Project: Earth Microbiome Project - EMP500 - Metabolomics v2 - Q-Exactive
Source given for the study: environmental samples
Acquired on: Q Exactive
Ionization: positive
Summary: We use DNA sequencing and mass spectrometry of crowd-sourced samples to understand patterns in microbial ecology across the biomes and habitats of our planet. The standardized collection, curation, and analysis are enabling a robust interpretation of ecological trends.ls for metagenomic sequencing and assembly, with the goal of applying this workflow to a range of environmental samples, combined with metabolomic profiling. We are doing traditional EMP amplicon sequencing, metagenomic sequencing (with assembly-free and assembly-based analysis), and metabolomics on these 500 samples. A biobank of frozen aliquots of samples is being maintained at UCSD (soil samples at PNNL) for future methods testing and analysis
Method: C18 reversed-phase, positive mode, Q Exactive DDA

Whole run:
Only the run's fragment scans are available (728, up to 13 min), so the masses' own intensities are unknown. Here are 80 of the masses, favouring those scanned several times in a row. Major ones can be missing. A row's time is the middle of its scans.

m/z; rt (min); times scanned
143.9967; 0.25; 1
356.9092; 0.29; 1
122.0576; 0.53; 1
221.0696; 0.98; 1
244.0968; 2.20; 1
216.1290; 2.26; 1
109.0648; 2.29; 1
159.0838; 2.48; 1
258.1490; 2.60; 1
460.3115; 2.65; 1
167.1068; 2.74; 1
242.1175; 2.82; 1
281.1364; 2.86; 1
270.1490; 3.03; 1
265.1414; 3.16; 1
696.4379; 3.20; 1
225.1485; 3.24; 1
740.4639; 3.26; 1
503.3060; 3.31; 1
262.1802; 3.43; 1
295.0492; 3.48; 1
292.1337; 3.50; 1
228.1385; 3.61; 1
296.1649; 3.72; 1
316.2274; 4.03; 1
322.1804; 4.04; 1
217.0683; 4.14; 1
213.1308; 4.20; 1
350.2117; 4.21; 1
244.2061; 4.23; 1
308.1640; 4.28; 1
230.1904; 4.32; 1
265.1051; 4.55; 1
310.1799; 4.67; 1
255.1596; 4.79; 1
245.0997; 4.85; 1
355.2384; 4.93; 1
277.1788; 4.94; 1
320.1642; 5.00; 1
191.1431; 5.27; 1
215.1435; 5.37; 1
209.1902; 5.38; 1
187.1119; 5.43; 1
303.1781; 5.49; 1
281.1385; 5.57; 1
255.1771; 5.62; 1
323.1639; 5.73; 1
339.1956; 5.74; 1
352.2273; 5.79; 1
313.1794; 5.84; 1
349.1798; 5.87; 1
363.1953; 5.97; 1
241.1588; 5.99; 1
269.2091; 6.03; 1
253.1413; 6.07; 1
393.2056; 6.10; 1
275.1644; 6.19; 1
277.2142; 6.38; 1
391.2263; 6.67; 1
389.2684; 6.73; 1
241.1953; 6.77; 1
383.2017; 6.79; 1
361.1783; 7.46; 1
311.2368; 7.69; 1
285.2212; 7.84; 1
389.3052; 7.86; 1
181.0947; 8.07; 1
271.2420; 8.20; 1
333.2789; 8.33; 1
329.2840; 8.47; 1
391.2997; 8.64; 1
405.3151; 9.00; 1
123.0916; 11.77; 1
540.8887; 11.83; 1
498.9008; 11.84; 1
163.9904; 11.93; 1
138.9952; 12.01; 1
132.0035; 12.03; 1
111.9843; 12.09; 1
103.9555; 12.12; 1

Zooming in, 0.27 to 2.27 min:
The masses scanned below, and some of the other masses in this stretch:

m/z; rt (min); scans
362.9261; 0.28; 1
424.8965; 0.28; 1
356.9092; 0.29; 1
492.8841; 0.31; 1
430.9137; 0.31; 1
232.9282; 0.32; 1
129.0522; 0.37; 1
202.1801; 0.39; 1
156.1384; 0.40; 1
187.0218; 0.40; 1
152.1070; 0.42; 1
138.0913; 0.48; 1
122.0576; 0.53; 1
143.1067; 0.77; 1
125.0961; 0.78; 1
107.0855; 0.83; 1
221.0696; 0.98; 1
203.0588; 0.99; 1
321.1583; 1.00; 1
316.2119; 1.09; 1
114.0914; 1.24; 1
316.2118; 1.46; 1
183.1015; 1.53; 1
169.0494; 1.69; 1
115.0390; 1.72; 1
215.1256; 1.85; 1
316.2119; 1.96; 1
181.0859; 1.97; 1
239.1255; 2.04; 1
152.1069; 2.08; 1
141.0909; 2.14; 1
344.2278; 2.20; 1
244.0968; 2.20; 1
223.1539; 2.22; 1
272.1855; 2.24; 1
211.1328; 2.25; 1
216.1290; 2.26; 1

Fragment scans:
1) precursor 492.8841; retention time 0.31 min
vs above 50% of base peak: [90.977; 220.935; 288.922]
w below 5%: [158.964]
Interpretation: Likely inorganic or metal-containing ion. Estimated probability 0.80.

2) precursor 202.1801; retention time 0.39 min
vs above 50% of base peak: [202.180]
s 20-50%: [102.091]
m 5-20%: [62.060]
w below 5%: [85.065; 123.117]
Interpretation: Neutral formula C11H23NO2 ([M+H]+); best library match 4-Hydroxy-1-(2-hydroxyethyl)-2,2,6,6-tetramethylpiperidine, SMILES CC1(C)CC(O)CC(C)(C)N1CCO.
Fragment ions:
  62.060: C2H8NO+
  85.065: C5H9O+
  102.091: C5H12NO+
  123.117: C9H15+
  202.180: C11H24NO2+ (precursor)

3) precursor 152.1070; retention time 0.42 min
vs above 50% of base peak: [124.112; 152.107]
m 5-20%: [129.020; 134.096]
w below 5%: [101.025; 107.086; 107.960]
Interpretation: Ion formula C9H14NO+; adduct and structure open. Estimated probability 0.99.
Fragment ions:
  107.086: C8H11+ loss of CH3NO
  124.112: C8H14N+ loss of CO
  134.096: C9H12N+ loss of H2O
  152.107: C9H14NO+ (precursor)

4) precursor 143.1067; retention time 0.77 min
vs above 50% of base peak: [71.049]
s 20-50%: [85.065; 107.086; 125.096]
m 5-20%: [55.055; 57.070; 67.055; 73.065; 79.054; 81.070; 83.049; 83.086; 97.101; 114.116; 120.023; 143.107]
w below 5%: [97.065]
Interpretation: Ion C8H15O2+, likely [M+H]+ of C8H14O2; structure open. Estimated probability 0.88.
Fragment ions:
  55.055: C4H7+ loss of C4H8O2
  57.070: C4H9+ loss of C4H6O2
  67.055: C5H7+ loss of C3H8O2
  71.049: C4H7O+ loss of C4H8O
  73.065: C4H9O+ loss of C4H6O
  79.054: C6H7+
  81.070: C6H9+ loss of C2H6O2
  83.049: C5H7O+ loss of C3H8O
  83.086: C6H11+ loss of C2H4O2
  85.065: C5H9O+ loss of C3H6O
  97.065: C6H9O+ loss of C2H6O
  97.101: C7H13+ loss of CH2O2
  107.086: C8H11+ loss of 2 H2O
  125.096: C8H13O+ loss of H2O
  143.107: C8H15O2+ (precursor)

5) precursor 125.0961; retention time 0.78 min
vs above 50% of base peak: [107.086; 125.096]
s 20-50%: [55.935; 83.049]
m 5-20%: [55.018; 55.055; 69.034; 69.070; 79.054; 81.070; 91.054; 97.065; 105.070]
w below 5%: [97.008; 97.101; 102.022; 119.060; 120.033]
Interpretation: Elutes with scan 4, and the two masses fit one molecule, C8H14O2, as [M+H]+ there and [M+H-H2O]+ here. The ion is then C8H13O+.
Fragment ions:
  55.018: C3H3O+ loss of C5H10
  55.055: C4H7+ loss of C4H6O
  69.034: C4H5O+ loss of C4H8
  69.070: C5H9+ loss of C3H4O
  79.054: C6H7+ loss of C2H6O
  81.070: C6H9+ loss of C2H4O
  83.049: C5H7O+ loss of C3H6
  91.054: C7H7+
  97.065: C6H9O+ loss of C2H4
  97.101: C7H13+ loss of CO
  107.086: C8H11+ loss of H2O
  125.096: C8H13O+ (precursor)

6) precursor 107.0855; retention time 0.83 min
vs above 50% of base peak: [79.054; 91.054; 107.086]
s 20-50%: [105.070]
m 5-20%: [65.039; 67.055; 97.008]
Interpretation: Ion formula C8H11+; adduct and structure open. Estimated probability 1.00.
Fragment ions:
  65.039: C5H5+ loss of C3H6
  67.055: C5H7+ loss of C3H4
  79.054: C6H7+ loss of C2H4
  91.054: C7H7+ loss of CH4
  107.086: C8H11+ (precursor)

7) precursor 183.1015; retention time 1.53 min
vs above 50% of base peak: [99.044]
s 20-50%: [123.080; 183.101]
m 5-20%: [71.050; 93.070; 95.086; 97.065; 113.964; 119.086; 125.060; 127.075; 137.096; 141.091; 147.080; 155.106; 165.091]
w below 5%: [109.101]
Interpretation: Ion formula C10H15O3+; adduct and structure open. Estimated probability 1.00.
Fragment ions:
  71.050: C4H7O+
  93.070: C7H9+ loss of C3H6O3
  95.086: C7H11+ loss of C3H4O3
  97.065: C6H9O+ loss of C4H6O2
  99.044: C5H7O2+ loss of C5H8O
  109.101: C8H13+ loss of C2H2O3
  119.086: C9H11+ loss of CH2O2 + H2O
  123.080: C8H11O+ loss of C2H4O2
  125.060: C7H9O2+ loss of C3H6O
  127.075: C7H11O2+ loss of C3H4O
  137.096: C9H13O+ loss of CH2O2
  141.091: C8H13O2+ loss of C2H2O
  147.080: C10H11O+ loss of 2 H2O
  155.106: C9H15O2+ loss of CO
  165.091: C10H13O2+ loss of H2O
  183.101: C10H15O3+ (precursor)

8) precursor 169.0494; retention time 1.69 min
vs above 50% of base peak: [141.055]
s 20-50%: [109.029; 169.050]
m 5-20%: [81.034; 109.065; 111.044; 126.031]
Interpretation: Ion C8H9O4+, likely [M+H]+ of C8H8O4; structure open. Estimated probability 0.84.
Fragment ions:
  81.034: C5H5O+ loss of C3H4O3
  109.029: C6H5O2+ loss of C2H4O2
  111.044: C6H7O2+ loss of C2H2O2
  126.031: C6H6O3+•
  141.055: C7H9O3+ loss of CO
  169.050: C8H9O4+ (precursor)

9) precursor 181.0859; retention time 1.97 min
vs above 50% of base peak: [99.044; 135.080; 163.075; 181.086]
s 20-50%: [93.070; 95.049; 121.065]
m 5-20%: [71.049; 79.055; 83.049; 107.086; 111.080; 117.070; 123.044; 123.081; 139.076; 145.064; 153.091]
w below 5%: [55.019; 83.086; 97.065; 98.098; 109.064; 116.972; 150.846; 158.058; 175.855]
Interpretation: Ion formula C10H13O3+; adduct and structure open. Estimated probability 1.00.
Fragment ions:
  55.019: C3H3O+
  71.049: C4H7O+
  79.055: C6H7+
  83.049: C5H7O+ loss of C5H6O2
  83.086: C6H11+ loss of C4H2O3
  93.070: C7H9+ loss of C3H4O3
  95.049: C6H7O+ loss of C4H6O2
  97.065: C6H9O+ loss of C4H4O2
  99.044: C5H7O2+ loss of C5H6O
  107.086: C8H11+ loss of C2H2O3
  109.064: C7H9O+ loss of C3H4O2
  111.080: C7H11O+ loss of C3H2O2
  117.070: C9H9+ loss of CH2O2 + H2O
  121.065: C8H9O+ loss of C2H4O2
  123.044: C7H7O2+ loss of C3H6O
  123.081: C8H11O+ loss of C2H2O2
  135.080: C9H11O+ loss of CH2O2
  139.076: C8H11O2+ loss of C2H2O
  145.064: C10H9O+ loss of 2 H2O
  153.091: C9H13O2+ loss of CO
  163.075: C10H11O2+ loss of H2O
  181.086: C10H13O3+ (precursor)

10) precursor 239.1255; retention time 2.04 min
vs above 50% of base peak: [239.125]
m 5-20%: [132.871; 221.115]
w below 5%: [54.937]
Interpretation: Ion formula C11H20NaO4+; adduct and structure open. Estimated probability 0.93.
Fragment ions:
  221.115: C11H18NaO3+ loss of H2O
  239.125: C11H20NaO4+ (precursor)

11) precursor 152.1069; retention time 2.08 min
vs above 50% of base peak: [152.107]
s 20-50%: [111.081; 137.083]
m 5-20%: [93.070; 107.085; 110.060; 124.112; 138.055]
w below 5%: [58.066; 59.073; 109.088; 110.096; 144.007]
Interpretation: Ion formula C9H14NO+; adduct and structure open. Estimated probability 1.00.
Fragment ions:
  58.066: C3H8N+ loss of C6H6O
  93.070: C7H9+ loss of C2H5NO
  107.085: C8H11+ loss of CH3NO
  110.060: C6H8NO+ loss of C3H6
  110.096: C7H12N+ loss of C2H2O
  111.081: C7H11O+ loss of C2H3N
  124.112: C8H14N+ loss of CO
  137.083: C8H11NO+•
  152.107: C9H14NO+ (precursor)

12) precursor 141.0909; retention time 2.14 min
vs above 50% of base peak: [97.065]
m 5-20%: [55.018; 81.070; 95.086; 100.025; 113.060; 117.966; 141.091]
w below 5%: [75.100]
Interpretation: Ion C8H13O2+, likely [M+H]+ of C8H12O2; structure open. This scan alone may not settle the call. Estimated probability 0.70.
Fragment ions:
  55.018: C3H3O+ loss of C5H10O
  81.070: C6H9+ loss of C2H4O2
  95.086: C7H11+ loss of CH2O2
  97.065: C6H9O+ loss of C2H4O
  113.060: C6H9O2+ loss of C2H4
  141.091: C8H13O2+ (precursor)

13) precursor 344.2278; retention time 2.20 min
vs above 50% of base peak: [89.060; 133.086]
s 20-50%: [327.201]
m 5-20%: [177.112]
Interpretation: [M+NH4]+ of C14H30O8: heptaethylene glycol, OCCOCCOCCOCCOCCOCCOCCO. Estimated probability 0.96. Likely class: Organooxygen compounds.
Structure candidates for C14H30O8 [M+NH4]+, most likely first:
  heptaethylene glycol, OCCOCCOCCOCCOCCOCCOCCO: 96%
  other: 4%
Fragment ions:
  89.060: C4H9O2+
  133.086: C6H13O3+
  177.112: C8H17O4+
  327.201: C14H31O8+ loss of NH3

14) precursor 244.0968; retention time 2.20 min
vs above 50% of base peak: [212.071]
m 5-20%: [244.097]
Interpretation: Ion C14H14NO3+, likely [M+H]+ of C14H13NO3; structure open. Estimated probability 0.91.
Structure candidates for C14H13NO3 [M+H]+, most likely first:
  methyl 2-(4-aminophenoxy)benzoate, COC(=O)c1ccccc1Oc1ccc(N)cc1: 44%
  methyl 4-amino-2-phenoxybenzoate, COC(=O)c1ccc(N)cc1Oc1ccccc1: 21%
  methyl 2-(6-methoxy-2-pyridinyl)benzoate, COC(=O)c1ccccc1-c1cccc(OC)n1: 4%
  other: 31%
Fragment ions:
  212.071: C13H10NO2+ loss of CH4O
  244.097: C14H14NO3+ (precursor)

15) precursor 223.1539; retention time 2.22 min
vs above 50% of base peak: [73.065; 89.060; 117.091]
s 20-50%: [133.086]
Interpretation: Likely 3,6,9,12-Tetraoxatetradecan-1-ol, CCOCCOCCOCCOCCO (C10H22O5, [M+H]+). Estimated probability 0.80. Likely class: Organooxygen compounds.
Structure candidates for C10H22O5 [M+H]+, most likely first:
  3,6,9,12-Tetraoxatetradecan-1-ol, CCOCCOCCOCCOCCO: 80%
  other: 20%
Fragment ions:
  73.065: C4H9O+
  89.060: C4H9O2+
  117.091: C6H13O2+
  133.086: C6H13O3+ loss of C4H10O2

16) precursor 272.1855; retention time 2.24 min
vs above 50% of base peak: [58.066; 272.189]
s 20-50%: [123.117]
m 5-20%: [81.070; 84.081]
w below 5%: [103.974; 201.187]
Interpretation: Tentative formulas, best first: C14H26NO4+, score 0.87. Under C14H26NO4+: fragments: 123.117 C9H15+, 84.081 C5H10N+, 81.070 C6H9+, 58.066 C3H8N+. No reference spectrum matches.

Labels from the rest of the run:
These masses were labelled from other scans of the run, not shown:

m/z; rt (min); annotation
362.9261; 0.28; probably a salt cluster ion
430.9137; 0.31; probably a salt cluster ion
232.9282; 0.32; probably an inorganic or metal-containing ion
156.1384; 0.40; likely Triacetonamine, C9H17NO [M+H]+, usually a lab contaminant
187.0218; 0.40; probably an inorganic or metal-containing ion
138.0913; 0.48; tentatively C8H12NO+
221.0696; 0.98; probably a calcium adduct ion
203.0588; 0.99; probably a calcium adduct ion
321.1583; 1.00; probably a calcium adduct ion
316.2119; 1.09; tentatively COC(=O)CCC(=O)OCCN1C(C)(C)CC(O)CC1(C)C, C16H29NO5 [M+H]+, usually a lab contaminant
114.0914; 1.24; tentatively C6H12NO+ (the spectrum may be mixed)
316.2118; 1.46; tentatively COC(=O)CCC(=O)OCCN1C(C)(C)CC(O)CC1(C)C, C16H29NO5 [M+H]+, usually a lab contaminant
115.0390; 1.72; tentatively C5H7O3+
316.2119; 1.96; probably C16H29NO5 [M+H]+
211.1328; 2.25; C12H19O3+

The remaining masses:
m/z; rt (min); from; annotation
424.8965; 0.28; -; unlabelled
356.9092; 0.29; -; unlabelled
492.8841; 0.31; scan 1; probably an inorganic or metal-containing ion
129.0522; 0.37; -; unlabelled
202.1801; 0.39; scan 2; putatively 4-Hydroxy-1-(2-hydroxyethyl)-2,2,6,6-tetramethylpiperidine, C11H23NO2 [M+H]+, usually a lab contaminant
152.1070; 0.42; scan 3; C9H14NO+
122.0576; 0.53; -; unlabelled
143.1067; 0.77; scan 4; probably C8H14O2 [M+H]+
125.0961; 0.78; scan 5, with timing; probably [M+H-H2O]+ of the molecule that gives 143.1067 (C8H14O2)
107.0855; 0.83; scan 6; C8H11+
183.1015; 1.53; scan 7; C10H15O3+
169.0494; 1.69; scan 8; probably C8H8O4 [M+H]+
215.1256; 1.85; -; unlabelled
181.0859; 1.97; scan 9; C10H13O3+
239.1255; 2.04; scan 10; C11H20NaO4+
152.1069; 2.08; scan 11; C9H14NO+
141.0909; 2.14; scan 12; probably C8H12O2 [M+H]+
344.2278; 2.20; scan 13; heptaethylene glycol, C14H30O8 [M+NH4]+, usually a lab contaminant
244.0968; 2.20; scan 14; probably C14H13NO3 [M+H]+
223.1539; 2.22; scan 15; likely 3,6,9,12-Tetraoxatetradecan-1-ol, C10H22O5 [M+H]+, usually a lab contaminant
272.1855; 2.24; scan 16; unlabelled
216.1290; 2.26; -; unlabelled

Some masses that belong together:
- At 0.77 min, 2 masses probably come from one molecule, C8H14O2: 143.1067 [M+H]+ and 125.0961 [M+H-H2O]+.